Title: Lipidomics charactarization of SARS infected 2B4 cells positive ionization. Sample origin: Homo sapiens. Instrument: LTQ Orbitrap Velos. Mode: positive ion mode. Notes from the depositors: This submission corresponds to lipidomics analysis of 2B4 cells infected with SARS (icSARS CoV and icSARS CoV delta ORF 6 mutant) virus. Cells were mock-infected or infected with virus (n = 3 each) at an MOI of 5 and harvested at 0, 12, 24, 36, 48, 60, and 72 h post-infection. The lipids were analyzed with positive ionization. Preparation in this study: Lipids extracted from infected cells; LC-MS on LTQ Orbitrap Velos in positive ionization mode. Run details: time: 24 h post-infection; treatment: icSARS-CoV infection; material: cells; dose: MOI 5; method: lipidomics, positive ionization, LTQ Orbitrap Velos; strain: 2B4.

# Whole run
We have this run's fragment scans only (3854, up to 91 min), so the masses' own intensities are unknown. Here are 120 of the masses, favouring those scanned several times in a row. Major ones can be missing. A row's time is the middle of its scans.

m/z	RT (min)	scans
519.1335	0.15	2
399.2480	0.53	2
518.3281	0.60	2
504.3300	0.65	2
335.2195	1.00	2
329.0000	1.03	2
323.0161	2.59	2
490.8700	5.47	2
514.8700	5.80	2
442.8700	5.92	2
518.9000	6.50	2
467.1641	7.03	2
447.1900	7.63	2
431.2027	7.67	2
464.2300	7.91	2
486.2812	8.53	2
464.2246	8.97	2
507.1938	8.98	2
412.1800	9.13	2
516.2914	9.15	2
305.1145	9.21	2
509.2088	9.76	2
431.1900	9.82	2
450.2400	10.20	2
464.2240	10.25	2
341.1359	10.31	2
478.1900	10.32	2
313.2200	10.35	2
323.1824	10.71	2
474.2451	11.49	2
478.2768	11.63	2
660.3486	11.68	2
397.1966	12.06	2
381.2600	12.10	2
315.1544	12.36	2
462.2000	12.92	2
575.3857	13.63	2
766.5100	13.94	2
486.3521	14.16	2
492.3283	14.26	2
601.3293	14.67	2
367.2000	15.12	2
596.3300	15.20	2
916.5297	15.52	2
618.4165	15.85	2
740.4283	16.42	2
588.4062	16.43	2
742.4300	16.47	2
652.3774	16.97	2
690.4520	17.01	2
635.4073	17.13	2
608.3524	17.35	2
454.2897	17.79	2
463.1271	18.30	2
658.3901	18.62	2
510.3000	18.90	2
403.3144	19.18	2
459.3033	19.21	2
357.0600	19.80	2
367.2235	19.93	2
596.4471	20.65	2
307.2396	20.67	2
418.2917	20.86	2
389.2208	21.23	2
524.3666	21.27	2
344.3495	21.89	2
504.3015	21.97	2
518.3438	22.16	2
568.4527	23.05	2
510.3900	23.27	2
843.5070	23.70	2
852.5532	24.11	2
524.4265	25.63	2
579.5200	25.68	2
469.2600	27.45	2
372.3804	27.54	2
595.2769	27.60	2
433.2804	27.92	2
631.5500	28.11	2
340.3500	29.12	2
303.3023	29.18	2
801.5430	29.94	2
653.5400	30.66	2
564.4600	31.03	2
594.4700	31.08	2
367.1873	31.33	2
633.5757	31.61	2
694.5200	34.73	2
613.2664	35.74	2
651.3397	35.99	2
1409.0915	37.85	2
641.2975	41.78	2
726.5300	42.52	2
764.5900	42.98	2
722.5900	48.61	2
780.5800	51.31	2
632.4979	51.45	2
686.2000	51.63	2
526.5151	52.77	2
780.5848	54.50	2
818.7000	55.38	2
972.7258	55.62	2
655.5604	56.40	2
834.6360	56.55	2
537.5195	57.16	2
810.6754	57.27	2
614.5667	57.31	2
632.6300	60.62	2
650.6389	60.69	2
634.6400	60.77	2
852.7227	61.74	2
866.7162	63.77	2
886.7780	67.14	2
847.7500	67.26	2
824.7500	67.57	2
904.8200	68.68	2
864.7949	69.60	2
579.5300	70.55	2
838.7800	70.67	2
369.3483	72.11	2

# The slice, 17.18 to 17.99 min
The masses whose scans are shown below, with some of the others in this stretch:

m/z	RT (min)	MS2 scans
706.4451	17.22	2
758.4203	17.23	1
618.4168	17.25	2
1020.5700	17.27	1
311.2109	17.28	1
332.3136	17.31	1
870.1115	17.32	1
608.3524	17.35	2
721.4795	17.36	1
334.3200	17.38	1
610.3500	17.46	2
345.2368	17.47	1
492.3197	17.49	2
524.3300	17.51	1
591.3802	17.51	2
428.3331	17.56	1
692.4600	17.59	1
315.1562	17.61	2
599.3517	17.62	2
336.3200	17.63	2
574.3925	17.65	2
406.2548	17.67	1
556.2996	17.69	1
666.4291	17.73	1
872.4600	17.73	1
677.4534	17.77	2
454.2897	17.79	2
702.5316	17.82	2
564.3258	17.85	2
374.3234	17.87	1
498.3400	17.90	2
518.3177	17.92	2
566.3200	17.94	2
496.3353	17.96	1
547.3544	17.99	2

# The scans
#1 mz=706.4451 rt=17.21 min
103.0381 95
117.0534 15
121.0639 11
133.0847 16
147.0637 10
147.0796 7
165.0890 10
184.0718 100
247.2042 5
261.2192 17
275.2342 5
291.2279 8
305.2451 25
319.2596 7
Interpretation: Fragments with one fitting formula: 133.0847 C6H13O3+, 121.0639 C8H9O+, 117.0534 C5H9O3+, 103.0381 C4H7O3+. Tentative formulas, best first: C39H64NO10+, score 0.29. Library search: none.

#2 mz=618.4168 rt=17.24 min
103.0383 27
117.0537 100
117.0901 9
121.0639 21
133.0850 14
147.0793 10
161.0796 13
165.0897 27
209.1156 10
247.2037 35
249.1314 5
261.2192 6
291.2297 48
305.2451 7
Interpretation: [M+NH4]+ of C32H56O10; a weak lead is CCCCCCCCCc1ccc(OCCOCCOCCOCCOCCOCCOCCOCC(=O)OC)cc1 or something close to it. (p = 0.52).
Peaks:
103.0383: C4H7O3+
117.0537: C5H9O3+
117.0901: C6H13O2+
121.0639: C8H9O+
133.0850: C6H13O3+
147.0793: C10H11O+
161.0796: C7H13O4+
165.0897: C10H13O2+
209.1156: C12H17O3+
247.2037: C17H27O+
249.1314: C11H21O6+
261.2192: C18H29O+
291.2297: C19H31O2+
305.2451: C20H33O2+
Possible structures for C32H56O10 [M+NH4]+ (probability):
CCCCCCCCCc1ccc(OCCOCCOCCOCCOCCOCCOCCOCC(=O)OC)cc1 (0.35)
CCCCCCCCCc1ccc(OCCOCCOCCOCCOCCOCCOCCOCCC(=O)O)cc1 (0.23)
other (0.42)

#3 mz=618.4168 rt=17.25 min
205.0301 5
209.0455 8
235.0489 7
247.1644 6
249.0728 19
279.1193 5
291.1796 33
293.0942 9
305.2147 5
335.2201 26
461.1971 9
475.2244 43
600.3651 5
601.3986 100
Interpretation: Best ion formula, uncertain: C32H60NO10+. This scan alone may not settle the call.

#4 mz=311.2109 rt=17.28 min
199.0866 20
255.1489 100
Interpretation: Likely formula C18H31O2P ([M+H]+, ion C18H32O2P+). (p = 0.79).
Peaks:
199.0866: C10H16O2P+
255.1489: C14H24O2P+ (loss of C4H8)
Possible structures for C18H31O2P [M+H]+ (probability):
CC(C)(C)c1cc(C(C)(C)C)c(OPO)c(C(C)(C)C)c1 (in silico) (0.15)
other (0.85)

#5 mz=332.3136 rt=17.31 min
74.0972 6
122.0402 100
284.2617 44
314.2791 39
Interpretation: Best ion formula, uncertain: C19H42NO3+. This scan alone may not settle the call.

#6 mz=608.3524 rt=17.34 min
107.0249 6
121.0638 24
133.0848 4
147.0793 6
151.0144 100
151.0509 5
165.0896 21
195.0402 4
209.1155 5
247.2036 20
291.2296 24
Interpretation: Fragments with one fitting formula: 121.0638 C8H9O+. Tentative formulas, best first: C29H55NO10P+, score 0.33. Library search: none.

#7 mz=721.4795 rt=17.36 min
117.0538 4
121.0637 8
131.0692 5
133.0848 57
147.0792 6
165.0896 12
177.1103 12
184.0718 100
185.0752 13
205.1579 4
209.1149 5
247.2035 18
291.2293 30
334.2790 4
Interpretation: Fragments with one fitting formula: 133.0848 C6H13O3+, 121.0637 C8H9O+. No confident formula. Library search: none.

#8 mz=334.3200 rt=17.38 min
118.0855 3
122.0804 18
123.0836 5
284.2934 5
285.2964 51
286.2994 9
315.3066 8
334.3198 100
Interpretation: Fragments with one fitting formula: 122.0804 C4H12NO3+, 118.0855 C5H12NO2+. No confident formula. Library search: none.

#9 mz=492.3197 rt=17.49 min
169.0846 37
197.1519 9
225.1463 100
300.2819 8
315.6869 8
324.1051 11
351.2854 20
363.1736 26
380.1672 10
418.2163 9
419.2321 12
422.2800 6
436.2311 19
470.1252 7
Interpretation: Best ion formula, uncertain: C28H47NO4P+. This scan alone may not settle the call.

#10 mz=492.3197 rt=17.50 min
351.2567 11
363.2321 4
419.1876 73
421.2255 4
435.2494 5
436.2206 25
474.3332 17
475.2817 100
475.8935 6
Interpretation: Best ion formula, uncertain: C28H47NO4P+. This scan alone may not settle the call. Much of the strong signal is not assigned to this ion.

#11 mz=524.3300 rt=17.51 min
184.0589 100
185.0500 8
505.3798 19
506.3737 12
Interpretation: Tentative formulas, best first: C25H51NO8P+, score 0.44. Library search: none.

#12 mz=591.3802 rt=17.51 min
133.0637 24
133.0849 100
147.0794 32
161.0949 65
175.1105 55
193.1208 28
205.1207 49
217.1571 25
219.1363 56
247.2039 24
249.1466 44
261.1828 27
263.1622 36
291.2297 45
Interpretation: Fragments with one fitting formula: 133.0849 C6H13O3+. Tentative formulas, best first: C29H55N2O10+, score 0.50. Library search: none.

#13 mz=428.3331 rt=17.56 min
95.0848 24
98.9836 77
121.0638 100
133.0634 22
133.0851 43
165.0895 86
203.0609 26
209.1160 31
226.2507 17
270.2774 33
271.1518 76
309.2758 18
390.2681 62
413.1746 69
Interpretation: Best ion formula, uncertain: C24H46NO5+. (p = 0.83).
Peaks:
95.0848: C7H11+
121.0638: C8H9O+
133.0634: C9H9O+
165.0895: C10H13O2+
209.1160: C12H17O3+
226.2507: C15H32N+
270.2774: C17H36NO+
271.1518: C14H23O5+
309.2758: C20H37O2+

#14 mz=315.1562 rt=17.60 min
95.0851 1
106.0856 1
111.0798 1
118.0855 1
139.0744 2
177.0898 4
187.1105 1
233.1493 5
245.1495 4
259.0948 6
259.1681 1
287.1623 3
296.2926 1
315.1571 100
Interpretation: Best ion formula, uncertain: C19H23O4+. This scan alone may not settle the call. (p = 0.83).
Peaks:
95.0851: C7H11+
111.0798: C7H11O+
139.0744: C8H11O2+
177.0898: C11H13O2+
187.1105: C13H15O+
259.0948: C15H15O4+ (loss of C4H8)
259.1681: C17H23O2+ (loss of C2O2)
287.1623: C18H23O3+ (loss of CO)
315.1571: precursor

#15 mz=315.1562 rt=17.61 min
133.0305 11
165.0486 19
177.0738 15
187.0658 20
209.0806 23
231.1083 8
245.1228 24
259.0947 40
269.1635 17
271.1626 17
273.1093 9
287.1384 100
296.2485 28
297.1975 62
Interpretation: Best ion formula, uncertain: C19H23O4+. This scan alone may not settle the call.

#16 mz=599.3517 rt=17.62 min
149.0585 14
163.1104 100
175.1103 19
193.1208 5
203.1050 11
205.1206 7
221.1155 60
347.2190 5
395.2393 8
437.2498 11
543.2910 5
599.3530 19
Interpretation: Tentative formulas, best first: C35H51O8+, score 0.68. If right, neutral C35H50O8, [M+H]+. Under C35H51O8+: fragment formulas: 543.2910 C31H43O8+, 437.2498 C24H37O7+, 395.2393 C22H35O6+, 347.2190 C21H31O4+, 221.1155 C13H17O3+, 205.1206 C13H17O2+, 203.1050 C13H15O2+, 193.1208 C12H17O2+, 175.1103 C12H15O+, 163.1104 C11H15O+, 149.0585 C9H9O2+. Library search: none.

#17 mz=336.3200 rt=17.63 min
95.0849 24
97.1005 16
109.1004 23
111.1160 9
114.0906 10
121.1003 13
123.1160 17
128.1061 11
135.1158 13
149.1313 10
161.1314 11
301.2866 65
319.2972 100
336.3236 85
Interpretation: Fragments with one fitting formula: 135.1158 C10H15+, 128.1061 C7H14NO+, 123.1160 C9H15+, 121.1003 C9H13+, 114.0906 C6H12NO+, 111.1160 C8H15+, 109.1004 C8H13+, 97.1005 C7H13+, 95.0849 C7H11+. No confident formula. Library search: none.

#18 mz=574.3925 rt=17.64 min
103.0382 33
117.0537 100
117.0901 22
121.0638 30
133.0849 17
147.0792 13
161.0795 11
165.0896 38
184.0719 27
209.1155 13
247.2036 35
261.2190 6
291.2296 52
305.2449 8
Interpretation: Likely formula C30H52O9 ([M+NH4]+, ion C30H56NO9+). (p = 0.93).
Peaks:
103.0382: C4H7O3+
117.0537: C5H9O3+
117.0901: C6H13O2+
121.0638: C8H9O+
133.0849: C6H13O3+
147.0792: C10H11O+
161.0795: C7H13O4+
165.0896: C10H13O2+
209.1155: C12H17O3+
247.2036: C17H27O+
261.2190: C18H29O+
291.2296: C19H31O2+
305.2449: C20H33O2+
Possible structures for C30H52O9 [M+NH4]+ (probability):
CCCCCCCCCc1ccc(OCCOCCOCCOCCOCCOCCOCC(=O)OC)cc1 (0.43)
CCCCCCCCCc1ccc(OCCOCCOCCOCCOCCOCCOCCC(=O)O)cc1 (0.14)
other (0.43)

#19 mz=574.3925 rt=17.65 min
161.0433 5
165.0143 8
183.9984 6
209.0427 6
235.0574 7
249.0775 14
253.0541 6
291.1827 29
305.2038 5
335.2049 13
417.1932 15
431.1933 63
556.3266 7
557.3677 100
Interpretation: Ion formula C30H56NO9+; adduct and structure open. This scan alone may not settle the call.

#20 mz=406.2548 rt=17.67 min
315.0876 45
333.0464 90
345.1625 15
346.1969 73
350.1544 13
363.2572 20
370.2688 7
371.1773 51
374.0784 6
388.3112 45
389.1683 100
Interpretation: Best ion formula, uncertain: C23H36NO5+. This scan alone may not settle the call. Much of the strong signal is not assigned to this ion.

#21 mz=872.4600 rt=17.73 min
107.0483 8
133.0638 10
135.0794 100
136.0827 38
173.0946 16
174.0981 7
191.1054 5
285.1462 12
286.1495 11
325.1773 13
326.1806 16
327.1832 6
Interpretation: Best ion formula, uncertain: C54H64NO9+. What was isolated is the M+2 isotope of that ion. (p = 0.58)

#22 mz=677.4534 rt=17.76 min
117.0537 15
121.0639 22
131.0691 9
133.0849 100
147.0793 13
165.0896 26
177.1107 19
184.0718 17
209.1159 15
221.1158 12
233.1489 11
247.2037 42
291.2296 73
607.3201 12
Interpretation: Fragments with one fitting formula: 133.0849 C6H13O3+, 131.0691 C6H11O3+, 121.0639 C8H9O+, 117.0537 C5H9O3+. Tentative formulas, best first: C37H66NaO9+, score 0.24; C34H65N2O11+, score 0.14. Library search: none.

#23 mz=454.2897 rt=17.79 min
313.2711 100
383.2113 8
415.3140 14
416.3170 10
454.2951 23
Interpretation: Fragments are those of a lysophosphatidylethanolamine. Mass fits LPE 16:0, C21H44NO7P, as [M+H]+.
Peaks:
313.2711: C19H37O3+

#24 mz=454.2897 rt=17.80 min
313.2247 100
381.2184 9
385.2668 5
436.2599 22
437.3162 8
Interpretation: Ion formula C21H45NO7P+; adduct and structure open. This scan alone may not settle the call.

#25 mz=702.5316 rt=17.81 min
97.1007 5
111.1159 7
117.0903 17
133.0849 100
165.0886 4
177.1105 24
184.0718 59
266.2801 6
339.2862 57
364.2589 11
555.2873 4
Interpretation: Fragments with one fitting formula: 133.0849 C6H13O3+, 117.0903 C6H13O2+, 111.1159 C8H15+. No confident formula. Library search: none.

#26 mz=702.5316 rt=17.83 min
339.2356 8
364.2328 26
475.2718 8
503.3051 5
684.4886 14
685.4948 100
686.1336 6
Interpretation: Best ion formula, uncertain: C35H76NO12+. This scan alone may not settle the call.

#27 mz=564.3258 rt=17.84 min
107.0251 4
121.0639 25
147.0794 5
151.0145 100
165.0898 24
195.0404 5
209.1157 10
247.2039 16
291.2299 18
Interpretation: Tentative formulas, best first: C27H51NO9P+, score 0.75. If right, neutral C27H50NO9P, [M+H]+. Under C27H51NO9P+: fragments: 291.2299 C19H31O2+, 247.2039 C17H27O+, 209.1157 C12H17O3+, 195.0404 C6H12O5P+, 165.0898 C10H13O2+, 151.0145 C4H8O4P+, 147.0794 C10H11O+, 121.0639 C8H9O+. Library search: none.

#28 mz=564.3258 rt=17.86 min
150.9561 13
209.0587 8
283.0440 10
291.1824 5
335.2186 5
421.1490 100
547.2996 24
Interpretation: Neutral losses: NH3 to 547.2996. Tentative formulas, best first: C26H50N3O8S+, score 0.09. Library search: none.

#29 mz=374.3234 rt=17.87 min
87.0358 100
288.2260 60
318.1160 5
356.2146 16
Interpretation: Ion formula C21H44NO4+; adduct and structure open. This scan alone may not settle the call. Much of the strong signal is not assigned to this ion.

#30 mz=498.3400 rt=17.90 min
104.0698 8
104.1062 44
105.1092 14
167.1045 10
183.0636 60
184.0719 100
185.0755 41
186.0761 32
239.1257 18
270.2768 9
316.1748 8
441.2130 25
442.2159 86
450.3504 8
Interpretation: Fragments with one fitting formula: 104.1062 C5H14NO+, 104.0698 C4H10NO2+. No confident formula. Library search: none.

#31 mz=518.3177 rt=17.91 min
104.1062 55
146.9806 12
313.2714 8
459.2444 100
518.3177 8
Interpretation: Probably LPC 16:0, C24H50NO7P, as [M+Na]+. (p = 0.73).
Peaks:
104.1062: C5H14NO+
146.9806: C2H5NaO4P+
313.2714: C19H37O3+
459.2444: C21H41NaO7P+ (loss of C3H9N)
518.3177: precursor

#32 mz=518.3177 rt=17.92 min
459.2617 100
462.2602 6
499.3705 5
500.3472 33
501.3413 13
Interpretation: Ion formula C24H50NNaO7P+; adduct and structure open. This scan alone may not settle the call. Much of the strong signal is not assigned to this ion.

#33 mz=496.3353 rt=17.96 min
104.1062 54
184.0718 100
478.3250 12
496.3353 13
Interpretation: Appears at about the same time as scan 31, and the two masses fit one molecule, C24H50NO7P, as [M+Na]+ there and [M+H]+ here. Fragments are those of a lysophosphatidylcholine. Mass fits LPC 16:0, C24H50NO7P, as [M+H]+.
Peaks:
104.1062: C5H14NO+
184.0718: C5H15NO4P+
478.3250: C24H49NO6P+ (loss of H2O)
496.3353: precursor

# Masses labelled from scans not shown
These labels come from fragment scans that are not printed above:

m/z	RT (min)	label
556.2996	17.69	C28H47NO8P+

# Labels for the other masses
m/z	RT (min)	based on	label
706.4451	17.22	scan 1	unknown
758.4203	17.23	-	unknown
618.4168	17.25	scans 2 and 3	tentatively CCCCCCCCCc1ccc(OCCOCCOCCOCCOCCOCCOCCOCC(=O)OC)cc1 or an isomer, C32H56O10 [M+NH4]+, usually a lab contaminant
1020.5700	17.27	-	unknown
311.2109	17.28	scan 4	probably C18H31O2P [M+H]+
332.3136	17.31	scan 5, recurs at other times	tentatively C19H42NO3+ (perhaps background, or a peak's tail)
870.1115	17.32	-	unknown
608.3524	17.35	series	likely a PEG-type polymer or detergent, one of a series 44.026 Da apart in neutral mass
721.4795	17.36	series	likely a PEG-type polymer or detergent, one of a series 44.026 Da apart in neutral mass
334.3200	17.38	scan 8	unknown
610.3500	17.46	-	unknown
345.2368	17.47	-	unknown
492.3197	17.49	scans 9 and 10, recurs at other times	tentatively C28H47NO4P+ (perhaps background, or a peak's tail)
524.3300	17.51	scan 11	unknown
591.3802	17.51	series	likely a PEG-type polymer or detergent, one of a series 44.026 Da apart in neutral mass
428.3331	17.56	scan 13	tentatively C24H46NO5+
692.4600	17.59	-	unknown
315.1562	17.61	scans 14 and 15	tentatively C19H23O4+
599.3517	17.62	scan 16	unknown
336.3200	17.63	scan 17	unknown
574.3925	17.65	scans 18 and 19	probably C30H52O9 [M+NH4]+
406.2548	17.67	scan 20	tentatively C23H36NO5+ (the spectrum may be mixed)
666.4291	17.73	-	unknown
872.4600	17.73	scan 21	perhaps an isotope peak of C54H64NO9+
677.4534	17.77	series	likely a PEG-type polymer or detergent, one of a series 44.026 Da apart in neutral mass
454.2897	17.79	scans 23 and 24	LPE 16:0, C21H44NO7P [M+H]+
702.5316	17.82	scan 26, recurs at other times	tentatively C35H76NO12+ (perhaps background, or a peak's tail)
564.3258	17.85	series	likely a PEG-type polymer or detergent, one of a series 44.026 Da apart in neutral mass
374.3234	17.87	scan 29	probably C21H44NO4+ (the spectrum may be mixed)
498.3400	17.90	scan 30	unknown
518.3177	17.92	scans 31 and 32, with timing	probably [M+Na]+ of the molecule that gives 496.3353 (LPC 16:0)
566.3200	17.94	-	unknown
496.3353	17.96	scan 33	LPC 16:0, C24H50NO7P [M+H]+
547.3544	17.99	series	likely a PEG-type polymer or detergent, one of a series 44.026 Da apart in neutral mass

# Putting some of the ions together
- At 17.96 min, 2 masses probably come from one molecule, LPC 16:0 (C24H50NO7P): 496.3353 [M+H]+ and 518.3177 [M+Na]+.